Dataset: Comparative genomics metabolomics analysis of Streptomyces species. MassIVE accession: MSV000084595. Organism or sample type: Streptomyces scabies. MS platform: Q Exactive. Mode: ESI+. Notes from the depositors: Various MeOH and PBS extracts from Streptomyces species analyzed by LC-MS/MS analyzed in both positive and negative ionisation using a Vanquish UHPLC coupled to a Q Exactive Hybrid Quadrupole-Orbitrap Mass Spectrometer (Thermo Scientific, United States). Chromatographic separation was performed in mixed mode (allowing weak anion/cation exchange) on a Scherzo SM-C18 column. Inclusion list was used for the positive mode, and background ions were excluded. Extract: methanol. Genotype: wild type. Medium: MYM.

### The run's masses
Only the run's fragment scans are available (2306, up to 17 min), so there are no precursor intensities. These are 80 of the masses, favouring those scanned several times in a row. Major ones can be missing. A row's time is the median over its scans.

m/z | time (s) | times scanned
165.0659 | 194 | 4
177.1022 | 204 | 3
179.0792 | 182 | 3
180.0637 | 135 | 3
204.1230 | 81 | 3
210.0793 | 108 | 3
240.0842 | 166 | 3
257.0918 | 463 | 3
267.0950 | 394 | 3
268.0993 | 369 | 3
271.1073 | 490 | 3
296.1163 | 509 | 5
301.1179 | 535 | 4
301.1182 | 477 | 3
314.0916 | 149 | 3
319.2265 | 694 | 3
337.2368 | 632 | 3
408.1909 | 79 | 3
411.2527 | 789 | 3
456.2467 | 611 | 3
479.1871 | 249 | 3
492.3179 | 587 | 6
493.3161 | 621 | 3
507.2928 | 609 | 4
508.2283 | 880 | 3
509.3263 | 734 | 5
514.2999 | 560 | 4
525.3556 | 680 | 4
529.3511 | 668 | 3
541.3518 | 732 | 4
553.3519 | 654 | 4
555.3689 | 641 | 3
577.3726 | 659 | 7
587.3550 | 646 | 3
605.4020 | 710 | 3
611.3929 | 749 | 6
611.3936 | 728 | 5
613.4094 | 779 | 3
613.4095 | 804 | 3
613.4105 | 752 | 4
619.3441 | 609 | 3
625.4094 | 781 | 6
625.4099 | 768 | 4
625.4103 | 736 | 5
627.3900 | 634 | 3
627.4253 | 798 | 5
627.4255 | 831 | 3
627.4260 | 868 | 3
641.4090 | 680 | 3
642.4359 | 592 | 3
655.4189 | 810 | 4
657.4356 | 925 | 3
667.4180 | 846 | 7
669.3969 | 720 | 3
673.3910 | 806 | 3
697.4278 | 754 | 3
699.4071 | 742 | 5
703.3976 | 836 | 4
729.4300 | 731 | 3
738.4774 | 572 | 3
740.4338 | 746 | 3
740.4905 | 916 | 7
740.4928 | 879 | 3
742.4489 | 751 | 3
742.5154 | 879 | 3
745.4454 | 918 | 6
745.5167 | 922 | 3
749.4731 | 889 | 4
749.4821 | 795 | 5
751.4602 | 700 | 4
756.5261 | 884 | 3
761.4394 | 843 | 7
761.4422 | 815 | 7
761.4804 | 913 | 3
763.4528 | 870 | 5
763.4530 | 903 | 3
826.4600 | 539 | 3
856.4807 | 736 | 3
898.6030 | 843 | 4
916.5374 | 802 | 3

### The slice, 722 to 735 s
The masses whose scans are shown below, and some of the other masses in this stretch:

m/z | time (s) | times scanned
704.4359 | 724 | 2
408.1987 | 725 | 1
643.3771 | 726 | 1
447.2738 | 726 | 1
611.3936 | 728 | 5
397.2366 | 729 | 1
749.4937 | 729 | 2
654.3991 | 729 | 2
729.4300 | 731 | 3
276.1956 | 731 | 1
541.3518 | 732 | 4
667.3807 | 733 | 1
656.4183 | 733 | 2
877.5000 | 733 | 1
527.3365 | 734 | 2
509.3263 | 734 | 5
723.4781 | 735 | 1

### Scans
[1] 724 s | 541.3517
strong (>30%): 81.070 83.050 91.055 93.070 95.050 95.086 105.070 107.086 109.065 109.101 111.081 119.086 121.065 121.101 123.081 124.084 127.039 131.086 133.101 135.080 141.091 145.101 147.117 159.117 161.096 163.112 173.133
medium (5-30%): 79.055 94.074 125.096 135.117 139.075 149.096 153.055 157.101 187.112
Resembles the [M+H-2H2O]+ spectrum of Cucurbitacin IIb (CC(C)(O)CCC(=O)C(C)(O)C1C(O)CC2(C)C3CC=C4C(CC(O)C(O)C4(C)C)C3(C)C(=O)CC12C, m/z 485.3262); the precursor differs by +C3H4O. (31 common, 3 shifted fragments) Ion formula C33H49O6+. The formula is firmer than the structure.
Peak formulas, by exact mass:
- 79.055: C6H7+
- 81.070: C6H9+
- 83.050: C5H7O+
- 91.055: C7H7+
- 93.070: C7H9+
- 95.050: C6H7O+
- 95.086: C7H11+
- 105.070: C8H9+
- 107.086: C8H11+
- 109.065: C7H9O+
- 109.101: C8H13+
- 111.081: C7H11O+
- 119.086: C9H11+
- 121.065: C8H9O+
- 121.101: C9H13+
- 123.081: C8H11O+
- 125.096: C8H13O+
- 131.086: C10H11+
- 133.101: C10H13+
- 135.080: C9H11O+
- 139.075: C8H11O2+
- 145.101: C11H13+
- 147.117: C11H15+
- 149.096: C10H13O+
- 157.101: C12H13+
- 159.117: C12H15+
- 161.096: C11H13O+
- 163.112: C11H15O+
- 173.133: C13H17+
- 187.112: C13H15O+

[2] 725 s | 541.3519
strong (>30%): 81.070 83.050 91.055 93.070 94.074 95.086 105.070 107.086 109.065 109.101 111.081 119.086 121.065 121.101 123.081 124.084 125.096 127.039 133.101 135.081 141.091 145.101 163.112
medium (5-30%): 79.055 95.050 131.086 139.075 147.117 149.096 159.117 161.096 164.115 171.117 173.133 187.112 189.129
Composition C33H49O6+; not identified further.
Peak formulas, by exact mass:
- 79.055: C6H7+
- 81.070: C6H9+
- 83.050: C5H7O+
- 91.055: C7H7+
- 93.070: C7H9+
- 95.050: C6H7O+
- 95.086: C7H11+
- 105.070: C8H9+
- 107.086: C8H11+
- 109.065: C7H9O+
- 109.101: C8H13+
- 111.081: C7H11O+
- 119.086: C9H11+
- 121.065: C8H9O+
- 121.101: C9H13+
- 123.081: C8H11O+
- 125.096: C8H13O+
- 127.039: C6H7O3+
- 131.086: C10H11+
- 133.101: C10H13+
- 135.081: C9H11O+
- 139.075: C8H11O2+
- 141.091: C8H13O2+
- 145.101: C11H13+
- 147.117: C11H15+
- 149.096: C10H13O+
- 159.117: C12H15+
- 161.096: C11H13O+
- 163.112: C11H15O+
- 171.117: C13H15+
- 173.133: C13H17+
- 187.112: C13H15O+

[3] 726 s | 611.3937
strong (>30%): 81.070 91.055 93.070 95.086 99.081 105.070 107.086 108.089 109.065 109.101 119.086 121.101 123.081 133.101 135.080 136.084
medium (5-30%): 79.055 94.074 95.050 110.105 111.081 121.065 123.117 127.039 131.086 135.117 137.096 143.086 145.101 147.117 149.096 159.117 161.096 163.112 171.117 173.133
Formula candidates: C37H55O7+, score 0.72. Top candidate: [M+H]+ of C37H54O7. Assuming C37H55O7+: fragments: 173.133 C13H17+, 171.117 C13H15+, 163.112 C11H15O+, 161.096 C11H13O+, 159.117 C12H15+, 149.096 C10H13O+, 147.117 C11H15+, 145.101 C11H13+, 143.086 C11H11+, 137.096 C9H13O+, 135.117 C10H15+, 135.080 C9H11O+, 133.101 C10H13+, 131.086 C10H11+, 127.039 C6H7O3+, 123.117 C9H15+, 123.081 C8H11O+, 121.101 C9H13+, 121.065 C8H9O+, 119.086 C9H11+, 111.081 C7H11O+, 109.101 C8H13+, 109.065 C7H9O+, 107.086 C8H11+, 105.070 C8H9+, 99.081 C6H11O+, 95.086 C7H11+, 95.050 C6H7O+, 93.070 C7H9+, 91.055 C7H7+, 81.070 C6H9+, 79.055 C6H7+. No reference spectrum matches. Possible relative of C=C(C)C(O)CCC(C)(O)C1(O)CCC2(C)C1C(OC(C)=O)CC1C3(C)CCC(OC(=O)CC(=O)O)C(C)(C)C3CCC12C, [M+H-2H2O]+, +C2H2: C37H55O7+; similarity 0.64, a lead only.

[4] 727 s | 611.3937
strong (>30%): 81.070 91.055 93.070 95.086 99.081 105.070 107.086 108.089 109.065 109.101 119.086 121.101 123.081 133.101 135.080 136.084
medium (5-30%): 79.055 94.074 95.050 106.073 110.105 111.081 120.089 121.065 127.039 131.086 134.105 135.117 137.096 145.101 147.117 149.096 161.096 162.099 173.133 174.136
Formula candidates: C37H55O7+, score 0.70. Top candidate: [M+H]+ of C37H54O7. Assuming C37H55O7+: peaks explained: 173.133 C13H17+, 161.096 C11H13O+, 149.096 C10H13O+, 147.117 C11H15+, 145.101 C11H13+, 137.096 C9H13O+, 135.117 C10H15+, 135.080 C9H11O+, 133.101 C10H13+, 131.086 C10H11+, 127.039 C6H7O3+, 123.081 C8H11O+, 121.101 C9H13+, 121.065 C8H9O+, 119.086 C9H11+, 111.081 C7H11O+, 109.101 C8H13+, 109.065 C7H9O+, 107.086 C8H11+, 105.070 C8H9+, 99.081 C6H11O+, 95.086 C7H11+, 95.050 C6H7O+, 93.070 C7H9+, 91.055 C7H7+, 81.070 C6H9+, 79.055 C6H7+. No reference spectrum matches. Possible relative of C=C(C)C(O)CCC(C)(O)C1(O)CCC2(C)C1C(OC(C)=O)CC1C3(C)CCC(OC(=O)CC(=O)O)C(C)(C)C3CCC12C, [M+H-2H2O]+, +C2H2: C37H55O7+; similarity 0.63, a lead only.

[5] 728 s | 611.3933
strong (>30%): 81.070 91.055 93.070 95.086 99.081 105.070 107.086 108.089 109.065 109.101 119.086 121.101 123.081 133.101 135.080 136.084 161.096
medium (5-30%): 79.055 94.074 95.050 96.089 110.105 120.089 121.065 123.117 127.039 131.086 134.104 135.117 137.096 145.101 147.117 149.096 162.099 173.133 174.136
Formula candidates: C37H55O7+, score 0.53. Top candidate: [M+H]+ of C37H54O7. Assuming C37H55O7+: fragments: 173.133 C13H17+, 161.096 C11H13O+, 149.096 C10H13O+, 147.117 C11H15+, 145.101 C11H13+, 137.096 C9H13O+, 135.117 C10H15+, 135.080 C9H11O+, 133.101 C10H13+, 131.086 C10H11+, 127.039 C6H7O3+, 123.117 C9H15+, 123.081 C8H11O+, 121.101 C9H13+, 121.065 C8H9O+, 119.086 C9H11+, 109.101 C8H13+, 109.065 C7H9O+, 107.086 C8H11+, 105.070 C8H9+, 99.081 C6H11O+, 95.086 C7H11+, 95.050 C6H7O+, 93.070 C7H9+, 91.055 C7H7+, 81.070 C6H9+, 79.055 C6H7+. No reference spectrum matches. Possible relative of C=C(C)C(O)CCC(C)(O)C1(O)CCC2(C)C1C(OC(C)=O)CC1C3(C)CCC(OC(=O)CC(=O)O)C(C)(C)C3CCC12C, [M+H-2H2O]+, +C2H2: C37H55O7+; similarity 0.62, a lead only.

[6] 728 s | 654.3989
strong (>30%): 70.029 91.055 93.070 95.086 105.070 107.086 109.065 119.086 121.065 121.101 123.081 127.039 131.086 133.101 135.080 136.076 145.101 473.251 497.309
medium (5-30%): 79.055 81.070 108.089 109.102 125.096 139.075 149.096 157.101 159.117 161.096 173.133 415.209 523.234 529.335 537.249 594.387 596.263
Low-mass fragments fit 173.133 C13H17+, 161.096 C11H13O+, 159.117 C12H15+, 157.101 C12H13+, 149.096 C10H13O+, 145.101 C11H13+, 136.076 C8H10NO+, 135.080 C9H11O+, 133.101 C10H13+, 131.086 C10H11+, 127.039 C6H7O3+, 125.096 C8H13O+, 123.081 C8H11O+, 121.101 C9H13+, 121.065 C8H9O+, 119.086 C9H11+, 109.102 C8H13+, 109.065 C7H9O+, 107.086 C8H11+, 105.070 C8H9+, 95.086 C7H11+, 93.070 C7H9+, 91.055 C7H7+, 79.055 C6H7+. Often a marker: 136.076 (tyrosine immonium), 91.055 (benzyl or tropylium); isomers are possible. Formula: undetermined. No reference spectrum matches.

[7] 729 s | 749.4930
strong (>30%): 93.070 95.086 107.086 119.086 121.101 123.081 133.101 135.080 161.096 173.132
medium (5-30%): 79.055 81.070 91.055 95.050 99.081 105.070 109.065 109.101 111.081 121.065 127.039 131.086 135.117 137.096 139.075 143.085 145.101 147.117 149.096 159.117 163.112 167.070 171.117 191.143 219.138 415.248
Low-mass fragments fit 173.132 C13H17+, 171.117 C13H15+, 163.112 C11H15O+, 161.096 C11H13O+, 159.117 C12H15+, 149.096 C10H13O+, 147.117 C11H15+, 145.101 C11H13+, 143.085 C11H11+, 137.096 C9H13O+, 135.117 C10H15+, 135.080 C9H11O+, 133.101 C10H13+, 131.086 C10H11+, 127.039 C6H7O3+, 123.081 C8H11O+, 121.101 C9H13+, 121.065 C8H9O+, 119.086 C9H11+, 111.081 C7H11O+, 109.101 C8H13+, 109.065 C7H9O+, 107.086 C8H11+, 105.070 C8H9+, 99.081 C6H11O+, 95.086 C7H11+, 95.050 C6H7O+, 93.070 C7H9+, 91.055 C7H7+, 81.070 C6H9+, 79.055 C6H7+. Often a marker: 91.055 (benzyl or tropylium); isomers are possible. Formula candidates: C53H65O3+, score 0.25. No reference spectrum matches.

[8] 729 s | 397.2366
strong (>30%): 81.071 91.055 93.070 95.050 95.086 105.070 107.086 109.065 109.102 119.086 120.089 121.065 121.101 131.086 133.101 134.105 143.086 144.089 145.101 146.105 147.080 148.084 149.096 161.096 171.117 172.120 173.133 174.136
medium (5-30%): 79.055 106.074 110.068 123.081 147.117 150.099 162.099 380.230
Ion formula probably C25H33O4+.
Candidates for C25H32O4 [M+H]+, with the chance of each:
- CC(C=CC=C(C)CCCc1ccoc1)=CCCC(C)C=C1OC(=O)C(C)=C1O 13%
- CC(=CC1C=C(C)C2CCC(C)C2C12OC(O)=C(C)C2=O)CCCc1ccoc1 9%
- CC(=CC=CC1(C)CCCc2ccoc21)CCCC(C)C=C1OC(=O)C(C)=C1O 4%
- not listed 74%
Peak formulas, by exact mass:
- 79.055: C6H7+
- 81.071: C6H9+
- 91.055: C7H7+
- 93.070: C7H9+
- 95.050: C6H7O+
- 95.086: C7H11+
- 105.070: C8H9+
- 107.086: C8H11+
- 109.065: C7H9O+
- 109.102: C8H13+
- 119.086: C9H11+
- 121.065: C8H9O+
- 121.101: C9H13+
- 123.081: C8H11O+
- 131.086: C10H11+
- 133.101: C10H13+
- 143.086: C11H11+
- 145.101: C11H13+
- 147.080: C10H11O+
- 147.117: C11H15+
- 149.096: C10H13O+
- 161.096: C11H13O+
- 171.117: C13H15+
- 173.133: C13H17+

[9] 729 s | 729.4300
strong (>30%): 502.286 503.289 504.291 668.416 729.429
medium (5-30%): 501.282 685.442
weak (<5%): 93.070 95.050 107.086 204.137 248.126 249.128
Ion formula probably C38H62N2NaO10+.
Peak formulas, by exact mass:
- 107.086: C8H11+
- 248.126: C12H19NNaO3+
- 249.128: C18H17O+
- 503.289: C28H41NO7+•
- 668.416: C37H59NNaO8+
- 685.442: C37H62N2NaO8+
- 729.429: precursor

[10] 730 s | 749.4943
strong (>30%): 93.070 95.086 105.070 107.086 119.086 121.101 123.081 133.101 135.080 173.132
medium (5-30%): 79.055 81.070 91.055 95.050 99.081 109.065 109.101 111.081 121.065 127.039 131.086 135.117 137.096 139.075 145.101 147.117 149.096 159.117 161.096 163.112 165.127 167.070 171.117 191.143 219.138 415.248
Low-mass fragments fit 173.132 C13H17+, 171.117 C13H15+, 165.127 C11H17O+, 163.112 C11H15O+, 161.096 C11H13O+, 159.117 C12H15+, 149.096 C10H13O+, 147.117 C11H15+, 145.101 C11H13+, 137.096 C9H13O+, 135.117 C10H15+, 135.080 C9H11O+, 133.101 C10H13+, 131.086 C10H11+, 127.039 C6H7O3+, 123.081 C8H11O+, 121.101 C9H13+, 121.065 C8H9O+, 119.086 C9H11+, 111.081 C7H11O+, 109.101 C8H13+, 109.065 C7H9O+, 107.086 C8H11+, 105.070 C8H9+, 99.081 C6H11O+, 95.086 C7H11+, 95.050 C6H7O+, 93.070 C7H9+, 91.055 C7H7+, 81.070 C6H9+, 79.055 C6H7+. Often a marker: 91.055 (benzyl or tropylium); isomers are possible. Formula candidates: C41H69N2O10+, score 0.34. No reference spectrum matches.

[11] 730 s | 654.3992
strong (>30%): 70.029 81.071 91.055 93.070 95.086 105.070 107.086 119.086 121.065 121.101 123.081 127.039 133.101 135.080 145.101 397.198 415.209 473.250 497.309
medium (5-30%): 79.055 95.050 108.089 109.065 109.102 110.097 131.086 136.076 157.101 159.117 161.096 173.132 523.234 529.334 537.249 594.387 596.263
Ion formula probably C38H56NO8+. Another ion of the same compound would help confirm this.
Peak formulas, by exact mass:
- 70.029: C3H4NO+
- 79.055: C6H7+
- 81.071: C6H9+
- 91.055: C7H7+
- 93.070: C7H9+
- 95.050: C6H7O+
- 95.086: C7H11+
- 105.070: C8H9+
- 107.086: C8H11+
- 109.065: C7H9O+
- 109.102: C8H13+
- 110.097: C7H12N+
- 119.086: C9H11+
- 121.065: C8H9O+
- 121.101: C9H13+
- 123.081: C8H11O+
- 127.039: C6H7O3+
- 131.086: C10H11+
- 133.101: C10H13+
- 135.080: C9H11O+
- 136.076: C8H10NO+
- 145.101: C11H13+
- 157.101: C12H13+
- 159.117: C12H15+
- 161.096: C11H13O+
- 173.132: C13H17+

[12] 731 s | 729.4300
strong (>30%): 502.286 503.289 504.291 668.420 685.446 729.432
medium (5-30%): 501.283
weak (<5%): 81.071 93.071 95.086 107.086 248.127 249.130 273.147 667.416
Ion formula probably C38H62N2NaO10+.
Peak formulas, by exact mass:
- 93.071: C7H9+
- 107.086: C8H11+
- 503.289: C28H41NO7+•
- 729.432: precursor

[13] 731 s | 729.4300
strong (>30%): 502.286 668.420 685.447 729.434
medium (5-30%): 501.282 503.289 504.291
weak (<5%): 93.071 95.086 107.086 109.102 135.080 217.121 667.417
Ion formula probably C38H62N2NaO10+.
Peak formulas, by exact mass:
- 109.102: C8H13+
- 503.289: C28H41NO7+•
- 729.434: precursor

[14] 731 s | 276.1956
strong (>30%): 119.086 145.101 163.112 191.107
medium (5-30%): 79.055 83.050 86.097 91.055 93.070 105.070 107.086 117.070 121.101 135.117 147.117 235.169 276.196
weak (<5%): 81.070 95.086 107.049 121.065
C17H26NO2+; most likely C17H25NO2 as [M+H]+. No structure assigned.
Peak formulas, by exact mass:
- 79.055: C6H7+
- 81.070: C6H9+
- 83.050: C5H7O+
- 86.097: C5H12N+
- 91.055: C7H7+
- 93.070: C7H9+
- 95.086: C7H11+
- 105.070: C8H9+
- 107.086: C8H11+
- 117.070: C9H9+
- 119.086: C9H11+
- 121.101: C9H13+
- 135.117: C10H15+
- 145.101: C11H13+
- 147.117: C11H15+
- 163.112: C11H15O+
- 191.107: C12H15O2+
- 235.169: C15H23O2+
- 276.196: precursor

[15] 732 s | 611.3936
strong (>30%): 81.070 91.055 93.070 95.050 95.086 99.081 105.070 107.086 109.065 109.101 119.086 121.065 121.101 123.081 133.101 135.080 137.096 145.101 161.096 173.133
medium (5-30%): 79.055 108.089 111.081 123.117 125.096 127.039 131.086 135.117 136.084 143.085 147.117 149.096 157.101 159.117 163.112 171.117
Formula candidates: C37H55O7+, score 0.74. Top candidate: [M+H]+ of C37H54O7. Assuming C37H55O7+: fragments: 173.133 C13H17+, 171.117 C13H15+, 163.112 C11H15O+, 161.096 C11H13O+, 159.117 C12H15+, 157.101 C12H13+, 149.096 C10H13O+, 147.117 C11H15+, 145.101 C11H13+, 143.085 C11H11+, 137.096 C9H13O+, 135.117 C10H15+, 135.080 C9H11O+, 133.101 C10H13+, 131.086 C10H11+, 127.039 C6H7O3+, 125.096 C8H13O+, 123.117 C9H15+, 123.081 C8H11O+, 121.101 C9H13+, 121.065 C8H9O+, 119.086 C9H11+, 111.081 C7H11O+, 109.101 C8H13+, 109.065 C7H9O+, 107.086 C8H11+, 105.070 C8H9+, 99.081 C6H11O+, 95.086 C7H11+, 95.050 C6H7O+, 93.070 C7H9+, 91.055 C7H7+, 81.070 C6H9+, 79.055 C6H7+. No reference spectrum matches.

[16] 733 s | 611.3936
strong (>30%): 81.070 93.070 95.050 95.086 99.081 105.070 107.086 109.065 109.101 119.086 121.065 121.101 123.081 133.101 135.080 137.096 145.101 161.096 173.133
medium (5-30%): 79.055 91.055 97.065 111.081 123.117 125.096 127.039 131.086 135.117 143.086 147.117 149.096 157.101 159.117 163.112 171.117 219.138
Formula candidates: C37H55O7+, score 0.74. Top candidate: [M+H]+ of C37H54O7. Assuming C37H55O7+: fragment formulas: 219.138 C14H19O2+, 173.133 C13H17+, 171.117 C13H15+, 163.112 C11H15O+, 161.096 C11H13O+, 159.117 C12H15+, 157.101 C12H13+, 149.096 C10H13O+, 147.117 C11H15+, 145.101 C11H13+, 143.086 C11H11+, 137.096 C9H13O+, 135.117 C10H15+, 135.080 C9H11O+, 133.101 C10H13+, 131.086 C10H11+, 127.039 C6H7O3+, 125.096 C8H13O+, 123.117 C9H15+, 123.081 C8H11O+, 121.101 C9H13+, 121.065 C8H9O+, 119.086 C9H11+, 111.081 C7H11O+, 109.101 C8H13+, 109.065 C7H9O+, 107.086 C8H11+, 105.070 C8H9+, 99.081 C6H11O+, 97.065 C6H9O+, 95.086 C7H11+, 95.050 C6H7O+, 93.070 C7H9+, 91.055 C7H7+, 81.070 C6H9+, 79.055 C6H7+. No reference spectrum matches.

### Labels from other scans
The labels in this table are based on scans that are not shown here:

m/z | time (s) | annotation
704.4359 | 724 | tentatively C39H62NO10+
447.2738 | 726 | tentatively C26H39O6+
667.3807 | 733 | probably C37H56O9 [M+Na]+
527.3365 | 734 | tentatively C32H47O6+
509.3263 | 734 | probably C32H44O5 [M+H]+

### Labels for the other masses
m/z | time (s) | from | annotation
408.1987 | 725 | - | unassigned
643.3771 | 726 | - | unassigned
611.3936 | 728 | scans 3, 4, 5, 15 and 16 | unassigned
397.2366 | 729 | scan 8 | tentatively C25H33O4+
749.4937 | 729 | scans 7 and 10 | unassigned
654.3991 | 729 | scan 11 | tentatively C38H56NO8+
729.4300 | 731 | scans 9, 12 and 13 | tentatively C38H62N2NaO10+
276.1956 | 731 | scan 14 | probably C17H25NO2 [M+H]+
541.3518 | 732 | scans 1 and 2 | C33H49O6+
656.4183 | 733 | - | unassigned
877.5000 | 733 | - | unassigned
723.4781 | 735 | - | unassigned